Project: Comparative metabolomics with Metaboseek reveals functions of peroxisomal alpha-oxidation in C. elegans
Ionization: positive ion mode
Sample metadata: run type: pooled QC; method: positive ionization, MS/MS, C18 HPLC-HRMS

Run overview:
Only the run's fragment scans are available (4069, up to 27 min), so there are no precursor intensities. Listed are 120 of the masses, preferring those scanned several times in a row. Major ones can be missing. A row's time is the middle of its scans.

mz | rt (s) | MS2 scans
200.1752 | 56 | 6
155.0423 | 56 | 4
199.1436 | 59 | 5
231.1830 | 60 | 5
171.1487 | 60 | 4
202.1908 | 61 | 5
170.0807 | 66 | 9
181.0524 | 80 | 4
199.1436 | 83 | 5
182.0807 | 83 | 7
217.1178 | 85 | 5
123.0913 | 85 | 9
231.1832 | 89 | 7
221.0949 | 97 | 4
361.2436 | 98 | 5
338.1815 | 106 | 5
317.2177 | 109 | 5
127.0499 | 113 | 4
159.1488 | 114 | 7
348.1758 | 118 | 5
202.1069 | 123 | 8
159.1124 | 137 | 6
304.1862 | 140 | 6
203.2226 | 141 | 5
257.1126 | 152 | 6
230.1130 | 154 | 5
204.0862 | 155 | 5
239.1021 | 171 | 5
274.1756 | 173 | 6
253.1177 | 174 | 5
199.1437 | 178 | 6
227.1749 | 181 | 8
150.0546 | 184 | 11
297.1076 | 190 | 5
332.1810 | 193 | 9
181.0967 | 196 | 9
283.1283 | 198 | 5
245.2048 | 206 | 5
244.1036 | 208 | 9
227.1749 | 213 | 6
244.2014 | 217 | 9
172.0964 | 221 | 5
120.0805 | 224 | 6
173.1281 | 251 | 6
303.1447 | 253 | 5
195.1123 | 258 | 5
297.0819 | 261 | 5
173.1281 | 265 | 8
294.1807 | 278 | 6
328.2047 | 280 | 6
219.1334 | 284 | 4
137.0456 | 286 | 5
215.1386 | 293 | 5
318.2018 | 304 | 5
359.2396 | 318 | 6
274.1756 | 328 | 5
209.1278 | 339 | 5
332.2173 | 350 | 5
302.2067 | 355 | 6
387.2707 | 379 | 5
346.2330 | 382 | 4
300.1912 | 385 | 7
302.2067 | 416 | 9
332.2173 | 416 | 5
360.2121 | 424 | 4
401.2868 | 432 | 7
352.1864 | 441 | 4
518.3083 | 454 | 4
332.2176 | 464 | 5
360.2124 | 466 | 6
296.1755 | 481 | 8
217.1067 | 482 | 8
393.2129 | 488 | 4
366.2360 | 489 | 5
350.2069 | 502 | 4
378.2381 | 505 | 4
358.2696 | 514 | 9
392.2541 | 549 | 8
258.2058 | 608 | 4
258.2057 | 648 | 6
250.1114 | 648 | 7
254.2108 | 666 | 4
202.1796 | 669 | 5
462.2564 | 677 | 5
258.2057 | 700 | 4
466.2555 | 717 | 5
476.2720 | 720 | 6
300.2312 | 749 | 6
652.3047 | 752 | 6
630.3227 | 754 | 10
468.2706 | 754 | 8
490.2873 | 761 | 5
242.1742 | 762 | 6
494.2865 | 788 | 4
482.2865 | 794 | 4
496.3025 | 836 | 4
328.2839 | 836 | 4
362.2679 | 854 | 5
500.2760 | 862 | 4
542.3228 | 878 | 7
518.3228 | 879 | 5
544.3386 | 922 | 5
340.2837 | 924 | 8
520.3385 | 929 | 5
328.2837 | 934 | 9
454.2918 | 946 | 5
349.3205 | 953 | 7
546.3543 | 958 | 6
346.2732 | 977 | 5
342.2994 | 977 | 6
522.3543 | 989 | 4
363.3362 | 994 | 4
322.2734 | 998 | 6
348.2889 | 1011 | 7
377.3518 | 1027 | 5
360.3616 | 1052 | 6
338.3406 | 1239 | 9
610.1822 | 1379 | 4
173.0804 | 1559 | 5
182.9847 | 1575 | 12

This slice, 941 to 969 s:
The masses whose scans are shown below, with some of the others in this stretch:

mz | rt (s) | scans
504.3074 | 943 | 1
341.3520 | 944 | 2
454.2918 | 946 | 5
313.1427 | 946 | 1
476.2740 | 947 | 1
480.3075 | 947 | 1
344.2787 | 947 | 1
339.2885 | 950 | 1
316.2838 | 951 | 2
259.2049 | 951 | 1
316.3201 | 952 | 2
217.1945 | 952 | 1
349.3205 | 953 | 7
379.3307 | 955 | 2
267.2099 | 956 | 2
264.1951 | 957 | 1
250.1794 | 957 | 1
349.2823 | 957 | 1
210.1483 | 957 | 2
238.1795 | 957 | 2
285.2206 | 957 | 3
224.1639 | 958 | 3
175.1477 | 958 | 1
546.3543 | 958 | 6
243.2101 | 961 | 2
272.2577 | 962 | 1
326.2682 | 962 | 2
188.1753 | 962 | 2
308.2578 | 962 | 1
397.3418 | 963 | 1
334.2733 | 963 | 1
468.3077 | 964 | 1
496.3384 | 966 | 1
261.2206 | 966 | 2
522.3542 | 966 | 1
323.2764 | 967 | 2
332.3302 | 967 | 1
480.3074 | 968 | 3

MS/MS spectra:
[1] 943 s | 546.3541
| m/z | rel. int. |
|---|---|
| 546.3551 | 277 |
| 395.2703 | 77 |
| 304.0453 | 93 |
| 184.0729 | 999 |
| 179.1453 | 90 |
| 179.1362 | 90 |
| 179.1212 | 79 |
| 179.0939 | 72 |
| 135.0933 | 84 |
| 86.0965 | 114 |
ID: Ion C28H53NO7P+, likely [M+H]+ of C28H52NO7P; structure open. Likely class: Glycerophospholipids.
Assigned peaks:
  546.3551 precursor
  395.2703 C23H40O3P+
  184.0729 C5H15NO4P+
  86.0965 C5H12N+

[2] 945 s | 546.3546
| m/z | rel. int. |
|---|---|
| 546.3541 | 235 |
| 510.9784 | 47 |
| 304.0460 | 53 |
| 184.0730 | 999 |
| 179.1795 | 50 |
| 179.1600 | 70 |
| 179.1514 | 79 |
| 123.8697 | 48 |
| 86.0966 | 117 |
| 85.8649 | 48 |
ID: Ion C28H53NO7P+, likely [M+H]+ of C28H52NO7P; structure open. Likely class: Glycerophospholipids.
Assigned peaks:
  546.3541 precursor
  184.0730 C5H15NO4P+
  179.1795 C13H23+
  86.0966 C5H12N+

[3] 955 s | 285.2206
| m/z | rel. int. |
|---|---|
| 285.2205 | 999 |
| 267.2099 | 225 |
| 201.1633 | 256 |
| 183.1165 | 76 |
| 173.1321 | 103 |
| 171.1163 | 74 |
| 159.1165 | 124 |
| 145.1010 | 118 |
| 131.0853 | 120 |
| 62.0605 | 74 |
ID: A weak lead: FA 20:5, C20H30O2, [M+H-H2O]+.
Assigned peaks:
  285.2205 precursor
  267.2099 C20H27+ (loss of H2O)
  201.1633 C15H21+ (loss of C5H8O)
  183.1165 C14H15+
  173.1321 C13H17+
  171.1163 C13H15+
  159.1165 C12H15+
  145.1010 C11H13+
  131.0853 C10H11+

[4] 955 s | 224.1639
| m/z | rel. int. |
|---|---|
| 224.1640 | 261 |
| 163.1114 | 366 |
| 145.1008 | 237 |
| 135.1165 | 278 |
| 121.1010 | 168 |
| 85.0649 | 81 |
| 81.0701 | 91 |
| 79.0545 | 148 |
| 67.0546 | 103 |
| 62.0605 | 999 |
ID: A weak lead: NAE 11:3, C13H21NO2, [M+H]+.
Assigned peaks:
  224.1640 precursor
  163.1114 C11H15O+ (loss of C2H7NO)
  145.1008 C11H13+
  135.1165 C10H15+ (loss of C3H7NO2)
  121.1010 C9H13+
  85.0649 C5H9O+
  81.0701 C6H9+
  79.0545 C6H7+
  67.0546 C5H7+
  62.0605 C2H8NO+

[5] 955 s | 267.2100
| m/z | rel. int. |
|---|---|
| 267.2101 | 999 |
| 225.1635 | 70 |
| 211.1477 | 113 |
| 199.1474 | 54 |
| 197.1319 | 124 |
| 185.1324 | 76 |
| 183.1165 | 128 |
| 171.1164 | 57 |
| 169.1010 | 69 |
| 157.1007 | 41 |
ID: Comes out with scan 3, and the two masses fit one molecule, C20H30O2, as [M+H-H2O]+ there and [M+H-2H2O]+ here. That would make the ion C20H27+.
Assigned peaks:
  267.2101 precursor
  225.1635 C17H21+ (loss of C3H6)
  211.1477 C16H19+ (loss of C4H8)
  199.1474 C15H19+ (loss of C5H8)
  197.1319 C15H17+ (loss of C5H10)
  185.1324 C14H17+ (loss of C6H10)
  183.1165 C14H15+ (loss of C6H12)
  171.1164 C13H15+ (loss of C7H12)
  169.1010 C13H13+ (loss of C7H14)
  157.1007 C12H13+

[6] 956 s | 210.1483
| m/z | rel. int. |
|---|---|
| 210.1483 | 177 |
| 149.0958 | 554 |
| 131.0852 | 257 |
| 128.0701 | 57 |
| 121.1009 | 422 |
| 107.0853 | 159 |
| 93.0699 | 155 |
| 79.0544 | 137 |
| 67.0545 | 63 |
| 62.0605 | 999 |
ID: A weak lead: NAE 10:3, C12H19NO2, [M+H]+.
Assigned peaks:
  210.1483 precursor
  149.0958 C10H13O+ (loss of C2H7NO)
  131.0852 C10H11+
  128.0701 C6H10NO2+ (loss of C6H10)
  121.1009 C9H13+ (loss of C3H7NO2)
  107.0853 C8H11+
  93.0699 C7H9+
  79.0544 C6H7+
  67.0545 C5H7+
  62.0605 C2H8NO+

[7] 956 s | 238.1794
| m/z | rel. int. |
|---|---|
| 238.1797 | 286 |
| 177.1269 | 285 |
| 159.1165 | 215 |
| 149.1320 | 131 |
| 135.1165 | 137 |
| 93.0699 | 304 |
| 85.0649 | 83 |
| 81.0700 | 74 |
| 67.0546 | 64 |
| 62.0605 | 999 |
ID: Level 3: NAE 12:3 | C14H23NO2 | [M+H]+.
Assigned peaks:
  238.1797 precursor
  177.1269 C12H17O+ (loss of C2H7NO)
  159.1165 C12H15+
  149.1320 C11H17+ (loss of C3H7NO2)
  135.1165 C10H15+
  93.0699 C7H9+
  85.0649 C5H9O+
  81.0700 C6H9+
  67.0546 C5H7+
  62.0605 C2H8NO+

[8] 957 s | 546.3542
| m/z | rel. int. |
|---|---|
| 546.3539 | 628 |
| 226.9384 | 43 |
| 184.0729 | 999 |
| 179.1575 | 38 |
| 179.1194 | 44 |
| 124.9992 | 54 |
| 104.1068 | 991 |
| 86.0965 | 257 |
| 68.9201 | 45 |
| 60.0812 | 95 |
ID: LPC 20:3, C28H52NO7P, [M+H]+; lysophosphatidylcholine by its class-specific fragments.
Assigned peaks:
  546.3539 precursor
  184.0729 C5H15NO4P+
  124.9992 C2H6O4P+
  104.1068 C5H14NO+
  86.0965 C5H12N+
  60.0812 C3H10N+

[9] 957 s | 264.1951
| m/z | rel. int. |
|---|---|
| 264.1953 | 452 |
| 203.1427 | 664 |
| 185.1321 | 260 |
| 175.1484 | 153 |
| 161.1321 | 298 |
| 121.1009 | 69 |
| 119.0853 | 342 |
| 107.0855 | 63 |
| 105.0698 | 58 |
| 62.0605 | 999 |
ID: NAE 14:4, C16H25NO2, [M+H]+; N-acylethanolamine by its class-specific fragments. The chain is known only by its carbons and double bonds.
Assigned peaks:
  264.1953 precursor
  203.1427 C14H19O+ (loss of C2H7NO)
  185.1321 C14H17+
  175.1484 C13H19+ (loss of C3H7NO2)
  161.1321 C12H17+
  121.1009 C9H13+
  119.0853 C9H11+
  107.0855 C8H11+
  105.0698 C8H9+
  62.0605 C2H8NO+

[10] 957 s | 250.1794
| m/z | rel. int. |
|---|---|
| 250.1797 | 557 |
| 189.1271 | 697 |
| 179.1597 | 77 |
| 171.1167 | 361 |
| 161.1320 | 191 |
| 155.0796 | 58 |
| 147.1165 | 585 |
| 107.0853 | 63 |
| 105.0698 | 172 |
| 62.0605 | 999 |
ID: The ion is C15H24NO2+.
Assigned peaks:
  250.1797 precursor
  189.1271 C13H17O+ (loss of C2H7NO)
  171.1167 C13H15+
  161.1320 C12H17+ (loss of C3H7NO2)
  147.1165 C11H15+
  107.0853 C8H11+
  105.0698 C8H9+
  62.0605 C2H8NO+

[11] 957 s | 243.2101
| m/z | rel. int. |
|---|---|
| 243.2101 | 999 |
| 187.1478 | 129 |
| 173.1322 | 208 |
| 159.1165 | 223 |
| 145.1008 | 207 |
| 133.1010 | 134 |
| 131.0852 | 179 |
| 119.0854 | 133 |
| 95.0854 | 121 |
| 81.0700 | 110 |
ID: The ion is C18H27+.
Assigned peaks:
  243.2101 precursor
  187.1478 C14H19+ (loss of C4H8)
  173.1322 C13H17+ (loss of C5H10)
  159.1165 C12H15+ (loss of C6H12)
  145.1008 C11H13+ (loss of C7H14)
  133.1010 C10H13+
  131.0852 C10H11+
  119.0854 C9H11+
  95.0854 C7H11+
  81.0700 C6H9+

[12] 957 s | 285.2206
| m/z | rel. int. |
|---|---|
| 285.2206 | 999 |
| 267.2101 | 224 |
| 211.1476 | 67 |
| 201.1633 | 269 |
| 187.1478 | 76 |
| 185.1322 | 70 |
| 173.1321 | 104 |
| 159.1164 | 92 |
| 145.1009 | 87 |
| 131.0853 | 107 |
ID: A weak lead: FA 20:5, C20H30O2, [M+H-H2O]+.
Assigned peaks:
  285.2206 precursor
  267.2101 C20H27+ (loss of H2O)
  211.1476 C16H19+ (loss of C4H10O)
  201.1633 C15H21+ (loss of C5H8O)
  187.1478 C14H19+ (loss of C6H10O)
  185.1322 C14H17+
  173.1321 C13H17+
  159.1164 C12H15+
  145.1009 C11H13+
  131.0853 C10H11+

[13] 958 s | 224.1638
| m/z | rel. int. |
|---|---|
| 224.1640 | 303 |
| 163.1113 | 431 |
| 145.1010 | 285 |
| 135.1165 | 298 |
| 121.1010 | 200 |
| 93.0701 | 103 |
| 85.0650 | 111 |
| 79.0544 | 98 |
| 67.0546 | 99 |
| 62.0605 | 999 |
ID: A weak lead: NAE 11:3, C13H21NO2, [M+H]+.
Assigned peaks:
  224.1640 precursor
  163.1113 C11H15O+ (loss of C2H7NO)
  145.1010 C11H13+
  135.1165 C10H15+ (loss of C3H7NO2)
  121.1010 C9H13+
  93.0701 C7H9+
  85.0650 C5H9O+
  79.0544 C6H7+
  67.0546 C5H7+
  62.0605 C2H8NO+

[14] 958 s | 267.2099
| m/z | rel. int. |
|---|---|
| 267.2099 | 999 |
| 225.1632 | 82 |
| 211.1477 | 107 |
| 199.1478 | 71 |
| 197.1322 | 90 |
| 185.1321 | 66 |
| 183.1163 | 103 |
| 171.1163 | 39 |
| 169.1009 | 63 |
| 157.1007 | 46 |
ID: Appears at about the same time as scan 3, and together they fit one molecule, C20H30O2, as [M+H-H2O]+ there and [M+H-2H2O]+ here. The ion is then C20H27+.
Assigned peaks:
  267.2099 precursor
  225.1632 C17H21+ (loss of C3H6)
  211.1477 C16H19+ (loss of C4H8)
  199.1478 C15H19+ (loss of C5H8)
  197.1322 C15H17+ (loss of C5H10)
  185.1321 C14H17+ (loss of C6H10)
  183.1163 C14H15+ (loss of C6H12)
  171.1163 C13H15+ (loss of C7H12)
  169.1009 C13H13+ (loss of C7H14)
  157.1007 C12H13+

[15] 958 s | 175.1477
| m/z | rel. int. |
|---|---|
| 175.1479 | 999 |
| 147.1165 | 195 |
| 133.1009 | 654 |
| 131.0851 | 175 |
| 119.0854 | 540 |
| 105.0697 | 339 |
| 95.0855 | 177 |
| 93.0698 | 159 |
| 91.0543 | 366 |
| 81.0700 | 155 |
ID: The ion is C13H19+.
Assigned peaks:
  175.1479 precursor
  147.1165 C11H15+ (loss of C2H4)
  133.1009 C10H13+ (loss of C3H6)
  131.0851 C10H11+ (loss of C3H8)
  119.0854 C9H11+ (loss of C4H8)
  105.0697 C8H9+ (loss of C5H10)
  95.0855 C7H11+ (loss of C6H8)
  93.0698 C7H9+ (loss of C6H10)
  91.0543 C7H7+ (loss of C6H12)
  81.0700 C6H9+ (loss of C7H10)

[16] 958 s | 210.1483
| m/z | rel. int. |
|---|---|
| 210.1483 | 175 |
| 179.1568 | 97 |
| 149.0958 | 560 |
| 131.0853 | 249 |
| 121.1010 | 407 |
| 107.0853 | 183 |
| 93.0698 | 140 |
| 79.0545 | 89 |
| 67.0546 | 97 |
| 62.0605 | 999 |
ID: A weak lead: NAE 10:3, C12H19NO2, [M+H]+.
Assigned peaks:
  210.1483 precursor
  149.0958 C10H13O+ (loss of C2H7NO)
  131.0853 C10H11+
  121.1010 C9H13+ (loss of C3H7NO2)
  107.0853 C8H11+
  93.0698 C7H9+
  79.0545 C6H7+
  67.0546 C5H7+
  62.0605 C2H8NO+

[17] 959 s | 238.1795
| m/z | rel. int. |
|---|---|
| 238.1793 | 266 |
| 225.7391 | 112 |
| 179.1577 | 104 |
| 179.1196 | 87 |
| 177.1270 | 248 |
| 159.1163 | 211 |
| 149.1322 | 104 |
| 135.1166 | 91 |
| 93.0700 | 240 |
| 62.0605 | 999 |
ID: NAE 12:3, C14H23NO2, [M+H]+; N-acylethanolamine by its class-specific fragments. Double-bond position and branching are not determined.
Assigned peaks:
  238.1793 precursor
  177.1270 C12H17O+ (loss of C2H7NO)
  159.1163 C12H15+
  149.1322 C11H17+ (loss of C3H7NO2)
  135.1166 C10H15+
  93.0700 C7H9+
  62.0605 C2H8NO+

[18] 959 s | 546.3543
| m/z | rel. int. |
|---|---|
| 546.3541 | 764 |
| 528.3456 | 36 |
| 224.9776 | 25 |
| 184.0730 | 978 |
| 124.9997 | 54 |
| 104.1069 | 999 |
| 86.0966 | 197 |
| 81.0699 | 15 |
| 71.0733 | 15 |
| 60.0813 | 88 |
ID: Fragments are those of a lysophosphatidylcholine. Mass fits LPC 20:3, C28H52NO7P, as [M+H]+.
Assigned peaks:
  546.3541 precursor
  184.0730 C5H15NO4P+
  124.9997 C2H6O4P+
  104.1069 C5H14NO+
  86.0966 C5H12N+
  60.0813 C3H10N+

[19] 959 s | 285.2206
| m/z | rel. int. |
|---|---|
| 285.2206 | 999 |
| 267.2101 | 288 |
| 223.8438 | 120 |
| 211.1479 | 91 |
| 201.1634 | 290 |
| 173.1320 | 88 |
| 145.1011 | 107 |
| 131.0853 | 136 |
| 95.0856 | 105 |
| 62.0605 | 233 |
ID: A weak lead: FA 20:5, C20H30O2, [M+H-H2O]+.
Assigned peaks:
  285.2206 precursor
  267.2101 C20H27+ (loss of H2O)
  211.1479 C16H19+ (loss of C4H10O)
  201.1634 C15H21+ (loss of C5H8O)
  173.1320 C13H17+
  145.1011 C11H13+
  131.0853 C10H11+
  95.0856 C7H11+

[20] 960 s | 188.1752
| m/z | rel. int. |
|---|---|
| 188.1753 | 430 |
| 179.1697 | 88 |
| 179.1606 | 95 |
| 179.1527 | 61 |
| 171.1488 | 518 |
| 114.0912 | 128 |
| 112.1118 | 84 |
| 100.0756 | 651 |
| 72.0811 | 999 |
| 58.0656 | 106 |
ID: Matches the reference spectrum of N1-Acetylspermidine. Formula C9H21N3O, ion [M+H]+, structure CC(=O)NCCCNCCCCN.
Assigned peaks:
  188.1753 precursor
  171.1488 C9H19N2O+ (loss of NH3)
  114.0912 C6H12NO+ (loss of C3H10N2)
  112.1118 C7H14N+ (loss of C2H8N2O)
  100.0756 C5H10NO+ (loss of C4H12N2)
  72.0811 C4H10N+
  58.0656 C3H8N+

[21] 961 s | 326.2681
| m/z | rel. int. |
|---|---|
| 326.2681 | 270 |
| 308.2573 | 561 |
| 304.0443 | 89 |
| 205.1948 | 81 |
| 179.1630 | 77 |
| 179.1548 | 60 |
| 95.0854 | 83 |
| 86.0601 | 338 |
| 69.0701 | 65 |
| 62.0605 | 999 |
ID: The ion is C19H36NO3+. This ion alone may not settle the call.
Assigned peaks:
  326.2681 precursor
  308.2573 C19H34NO2+ (loss of H2O)
  205.1948 C15H25+
  95.0854 C7H11+
  86.0601 C4H8NO+
  69.0701 C5H9+
  62.0605 C2H8NO+

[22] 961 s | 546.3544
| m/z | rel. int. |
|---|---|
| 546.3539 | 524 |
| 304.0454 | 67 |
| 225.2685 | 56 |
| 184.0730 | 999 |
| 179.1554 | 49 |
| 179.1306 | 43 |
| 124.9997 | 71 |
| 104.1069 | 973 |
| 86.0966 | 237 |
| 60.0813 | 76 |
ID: LPC 20:3, C28H52NO7P, [M+H]+; lysophosphatidylcholine by its class-specific fragments.
Assigned peaks:
  546.3539 precursor
  184.0730 C5H15NO4P+
  124.9997 C2H6O4P+
  104.1069 C5H14NO+
  86.0966 C5H12N+
  60.0813 C3H10N+

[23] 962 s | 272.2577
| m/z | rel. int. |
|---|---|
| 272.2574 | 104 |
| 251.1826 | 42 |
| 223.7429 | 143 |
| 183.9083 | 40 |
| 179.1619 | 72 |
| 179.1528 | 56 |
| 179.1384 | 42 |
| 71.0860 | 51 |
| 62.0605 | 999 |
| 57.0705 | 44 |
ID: [M+H]+ of NAE 14:0, C16H33NO2 (rule-based lipid annotation). The spectrum gives chain length, not branching or attachment site.
Assigned peaks:
  272.2574 precursor
  71.0860 C5H11+
  62.0605 C2H8NO+
  57.0705 C4H9+

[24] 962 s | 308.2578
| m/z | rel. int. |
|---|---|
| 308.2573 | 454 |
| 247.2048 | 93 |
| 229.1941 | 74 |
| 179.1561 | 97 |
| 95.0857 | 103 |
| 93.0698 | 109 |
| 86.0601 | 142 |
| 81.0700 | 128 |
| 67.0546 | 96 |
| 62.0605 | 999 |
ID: Lipid: NAE 17:3 (C19H33NO2, [M+H]+).
Assigned peaks:
  308.2573 precursor
  247.2048 C17H27O+ (loss of C2H7NO)
  229.1941 C17H25+
  95.0857 C7H11+
  93.0698 C7H9+
  86.0601 C4H8NO+
  81.0700 C6H9+
  67.0546 C5H7+
  62.0605 C2H8NO+

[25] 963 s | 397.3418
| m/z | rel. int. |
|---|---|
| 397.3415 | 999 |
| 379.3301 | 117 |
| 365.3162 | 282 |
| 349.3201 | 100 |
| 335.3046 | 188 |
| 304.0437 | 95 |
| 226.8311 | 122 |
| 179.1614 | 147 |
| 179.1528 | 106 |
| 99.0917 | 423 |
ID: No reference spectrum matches. Candidate ion formulas, none certain: C23H45N2O3+ 0.91. The first would be C23H44N2O3 as [M+H]+. If C23H45N2O3+: assigned ions: 379.3301 C23H43N2O2+, 365.3162 C22H41N2O2+, 349.3201 C22H41N2O+, 335.3046 C21H39N2O+, 99.0917 C5H11N2+. Mass differences fit CH4O to 365.3162.

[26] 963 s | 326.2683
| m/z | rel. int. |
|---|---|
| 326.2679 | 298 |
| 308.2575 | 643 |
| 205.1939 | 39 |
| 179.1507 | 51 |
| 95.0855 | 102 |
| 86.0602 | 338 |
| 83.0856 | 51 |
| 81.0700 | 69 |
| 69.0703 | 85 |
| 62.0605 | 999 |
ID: A weak lead: NAE 17:2;O, C19H35NO3, [M+H]+.
Assigned peaks:
  326.2679 precursor
  308.2575 C19H34NO2+ (loss of H2O)
  95.0855 C7H11+
  86.0602 C4H8NO+
  83.0856 C6H11+
  81.0700 C6H9+
  69.0703 C5H9+
  62.0605 C2H8NO+

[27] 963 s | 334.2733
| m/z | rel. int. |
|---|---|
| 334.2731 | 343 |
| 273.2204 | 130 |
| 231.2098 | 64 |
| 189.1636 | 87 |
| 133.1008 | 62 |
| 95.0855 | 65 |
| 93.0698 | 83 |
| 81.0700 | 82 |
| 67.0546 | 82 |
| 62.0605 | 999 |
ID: Lipid: NAE 19:4 (C21H35NO2, [M+H]+).
Assigned peaks:
  334.2731 precursor
  273.2204 C19H29O+ (loss of C2H7NO)
  231.2098 C17H27+
  189.1636 C14H21+
  133.1008 C10H13+
  95.0855 C7H11+
  93.0698 C7H9+
  81.0700 C6H9+
  67.0546 C5H7+
  62.0605 C2H8NO+

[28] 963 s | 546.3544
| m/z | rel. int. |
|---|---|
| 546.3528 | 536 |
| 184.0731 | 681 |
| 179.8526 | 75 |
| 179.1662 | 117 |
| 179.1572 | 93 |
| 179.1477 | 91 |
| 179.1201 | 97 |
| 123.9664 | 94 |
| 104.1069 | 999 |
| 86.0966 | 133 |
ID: [M+H]+ of LPC 20:3, C28H52NO7P (rule-based lipid annotation).
Assigned peaks:
  546.3528 precursor
  184.0731 C5H15NO4P+
  104.1069 C5H14NO+
  86.0966 C5H12N+

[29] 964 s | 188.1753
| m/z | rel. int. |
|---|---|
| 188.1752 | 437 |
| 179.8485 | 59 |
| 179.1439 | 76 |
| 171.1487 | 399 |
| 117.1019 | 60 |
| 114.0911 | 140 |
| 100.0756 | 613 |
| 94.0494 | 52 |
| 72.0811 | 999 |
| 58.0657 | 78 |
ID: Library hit: N1-Acetylspermidine; C9H21N3O; [M+H]+; CC(=O)NCCCNCCCCN.
Assigned peaks:
  188.1752 precursor
  171.1487 C9H19N2O+ (loss of NH3)
  117.1019 C5H13N2O+ (loss of C4H9N)
  114.0911 C6H12NO+ (loss of C3H10N2)
  100.0756 C5H10NO+ (loss of C4H12N2)
  72.0811 C4H10N+
  58.0657 C3H8N+

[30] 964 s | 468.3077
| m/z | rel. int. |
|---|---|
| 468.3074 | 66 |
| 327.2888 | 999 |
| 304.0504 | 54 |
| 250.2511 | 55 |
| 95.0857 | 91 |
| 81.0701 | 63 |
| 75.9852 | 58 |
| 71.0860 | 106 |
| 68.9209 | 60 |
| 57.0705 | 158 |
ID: Level 3: LPE 17:0 | C22H46NO7P | [M+H]+.
Assigned peaks:
  468.3074 precursor
  327.2888 C20H39O3+
  95.0857 C7H11+
  81.0701 C6H9+
  71.0860 C5H11+
  57.0705 C4H9+

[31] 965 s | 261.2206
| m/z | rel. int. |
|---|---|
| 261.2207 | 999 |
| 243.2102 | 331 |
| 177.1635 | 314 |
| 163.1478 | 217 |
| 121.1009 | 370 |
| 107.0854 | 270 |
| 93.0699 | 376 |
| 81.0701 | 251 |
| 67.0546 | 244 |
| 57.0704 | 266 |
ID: A weak lead: FA 18:3, C18H30O2, [M+H-H2O]+.
Assigned peaks:
  261.2207 precursor
  243.2102 C18H27+ (loss of H2O)
  177.1635 C13H21+ (loss of C5H8O)
  163.1478 C12H19+ (loss of C6H10O)
  121.1009 C9H13+
  107.0854 C8H11+
  93.0699 C7H9+
  81.0701 C6H9+
  67.0546 C5H7+
  57.0704 C4H9+

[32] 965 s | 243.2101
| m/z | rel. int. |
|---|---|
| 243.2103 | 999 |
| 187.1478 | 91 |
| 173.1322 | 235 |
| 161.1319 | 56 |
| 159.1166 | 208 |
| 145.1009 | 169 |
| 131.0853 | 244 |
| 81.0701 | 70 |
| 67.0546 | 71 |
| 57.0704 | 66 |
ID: Elutes with scan 31, and together they fit one molecule, C18H30O2, as [M+H-H2O]+ there and [M+H-2H2O]+ here. The ion is then C18H27+.
Assigned peaks:
  243.2103 precursor
  187.1478 C14H19+ (loss of C4H8)
  173.1322 C13H17+ (loss of C5H10)
  161.1319 C12H17+ (loss of C6H10)
  159.1166 C12H15+ (loss of C6H12)
  145.1009 C11H13+ (loss of C7H14)
  131.0853 C10H11+
  81.0701 C6H9+
  67.0546 C5H7+
  57.0704 C4H9+
Structure candidates for C18H28O [M+H-H2O]+, most likely first:
  CCC=CCC=CCC=CC=CC(O)CC=CCC (in silico) (0.04)
  CCC=CCC=CC=CC(O)CC=CCC=CCC (in silico) (0.03)
  CCC=CCC=CCC=CCC=CC=CC(O)CC (in silico) (0.03)
  none of these (0.90)

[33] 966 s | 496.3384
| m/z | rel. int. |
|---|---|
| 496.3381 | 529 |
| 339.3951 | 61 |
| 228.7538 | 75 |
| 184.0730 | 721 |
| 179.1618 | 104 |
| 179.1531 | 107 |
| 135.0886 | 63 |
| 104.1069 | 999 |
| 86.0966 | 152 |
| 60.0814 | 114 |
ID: Lipid: LPC 16:0 (C24H50NO7P, [M+H]+).
Assigned peaks:
  496.3381 precursor
  184.0730 C5H15NO4P+
  104.1069 C5H14NO+
  86.0966 C5H12N+
  60.0814 C3H10N+

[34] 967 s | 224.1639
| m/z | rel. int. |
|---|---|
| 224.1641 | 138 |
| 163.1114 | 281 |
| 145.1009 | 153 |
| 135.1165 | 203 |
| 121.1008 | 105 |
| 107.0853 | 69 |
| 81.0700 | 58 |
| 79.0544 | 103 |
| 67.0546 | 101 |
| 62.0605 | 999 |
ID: A weak lead: NAE 11:3, C13H21NO2, [M+H]+.
Assigned peaks:
  224.1641 precursor
  163.1114 C11H15O+ (loss of C2H7NO)
  145.1009 C11H13+
  135.1165 C10H15+ (loss of C3H7NO2)
  121.1008 C9H13+
  107.0853 C8H11+
  81.0700 C6H9+
  79.0544 C6H7+
  67.0546 C5H7+
  62.0605 C2H8NO+

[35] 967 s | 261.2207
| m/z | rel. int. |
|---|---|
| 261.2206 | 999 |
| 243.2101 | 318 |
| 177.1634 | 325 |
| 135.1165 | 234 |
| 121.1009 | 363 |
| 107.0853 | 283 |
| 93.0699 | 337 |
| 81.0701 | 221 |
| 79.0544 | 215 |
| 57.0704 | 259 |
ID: The ion is C18H29O+. Likely class: Fatty Acyls.
Assigned peaks:
  261.2206 precursor
  243.2101 C18H27+ (loss of H2O)
  177.1634 C13H21+ (loss of C5H8O)
  135.1165 C10H15+
  121.1009 C9H13+
  107.0853 C8H11+
  93.0699 C7H9+
  81.0701 C6H9+
  79.0544 C6H7+
  57.0704 C4H9+

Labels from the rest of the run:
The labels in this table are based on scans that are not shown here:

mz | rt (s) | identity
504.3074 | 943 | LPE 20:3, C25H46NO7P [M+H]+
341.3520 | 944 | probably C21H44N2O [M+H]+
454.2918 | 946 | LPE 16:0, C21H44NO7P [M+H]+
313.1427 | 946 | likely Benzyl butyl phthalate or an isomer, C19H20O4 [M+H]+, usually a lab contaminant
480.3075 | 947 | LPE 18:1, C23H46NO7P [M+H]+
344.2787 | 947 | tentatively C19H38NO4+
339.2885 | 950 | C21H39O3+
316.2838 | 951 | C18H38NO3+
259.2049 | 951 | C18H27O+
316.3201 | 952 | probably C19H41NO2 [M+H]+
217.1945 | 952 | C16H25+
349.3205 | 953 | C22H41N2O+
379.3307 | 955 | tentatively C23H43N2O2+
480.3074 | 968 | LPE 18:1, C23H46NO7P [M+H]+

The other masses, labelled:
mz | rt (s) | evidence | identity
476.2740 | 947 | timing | probably [M+Na]+ of the molecule that gives 454.2918 (LPE 16:0)
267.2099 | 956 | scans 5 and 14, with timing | probably [M+H-2H2O]+ of the molecule that gives 285.2206 (tentatively FA 20:5)
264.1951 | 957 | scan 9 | NAE 14:4, C16H25NO2 [M+H]+
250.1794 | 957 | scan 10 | C15H24NO2+
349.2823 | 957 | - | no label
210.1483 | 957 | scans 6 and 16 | tentatively NAE 10:3, C12H19NO2 [M+H]+
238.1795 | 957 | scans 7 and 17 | NAE 12:3, C14H23NO2 [M+H]+
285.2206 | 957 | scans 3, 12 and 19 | tentatively FA 20:5, C20H30O2 [M+H-H2O]+
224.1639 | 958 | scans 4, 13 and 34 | tentatively NAE 11:3, C13H21NO2 [M+H]+
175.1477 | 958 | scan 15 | C13H19+
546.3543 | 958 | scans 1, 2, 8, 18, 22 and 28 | LPC 20:3, C28H52NO7P [M+H]+
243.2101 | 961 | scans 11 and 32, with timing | probably [M+H-2H2O]+ of the molecule that gives 261.2206 (tentatively FA 18:3)
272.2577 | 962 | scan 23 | NAE 14:0, C16H33NO2 [M+H]+
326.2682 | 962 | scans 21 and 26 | tentatively NAE 17:2;O, C19H35NO3 [M+H]+
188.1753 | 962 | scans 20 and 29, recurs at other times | putatively N1-Acetylspermidine, C9H21N3O [M+H]+ (perhaps background, or a peak's tail)
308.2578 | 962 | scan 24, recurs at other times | NAE 17:3, C19H33NO2 [M+H]+ (perhaps background, or a peak's tail)
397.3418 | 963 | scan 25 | no label
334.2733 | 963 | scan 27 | NAE 19:4, C21H35NO2 [M+H]+
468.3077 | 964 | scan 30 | LPE 17:0, C22H46NO7P [M+H]+
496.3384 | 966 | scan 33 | LPC 16:0, C24H50NO7P [M+H]+
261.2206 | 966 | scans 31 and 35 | tentatively FA 18:3, C18H30O2 [M+H-H2O]+
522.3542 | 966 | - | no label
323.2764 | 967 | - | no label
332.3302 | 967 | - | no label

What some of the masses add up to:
- At 946 s, 2 masses probably come from one molecule, LPE 16:0 (C21H44NO7P): 454.2918 [M+H]+ and 476.2740 [M+Na]+.
- At 957 s, 2 masses probably come from one molecule, tentatively FA 20:5 (C20H30O2): 285.2206 [M+H-H2O]+ and 267.2099 [M+H-2H2O]+.
- At 966 s, 2 masses probably come from one molecule, tentatively FA 18:3 (C18H30O2): 261.2206 [M+H-H2O]+ and 243.2101 [M+H-2H2O]+.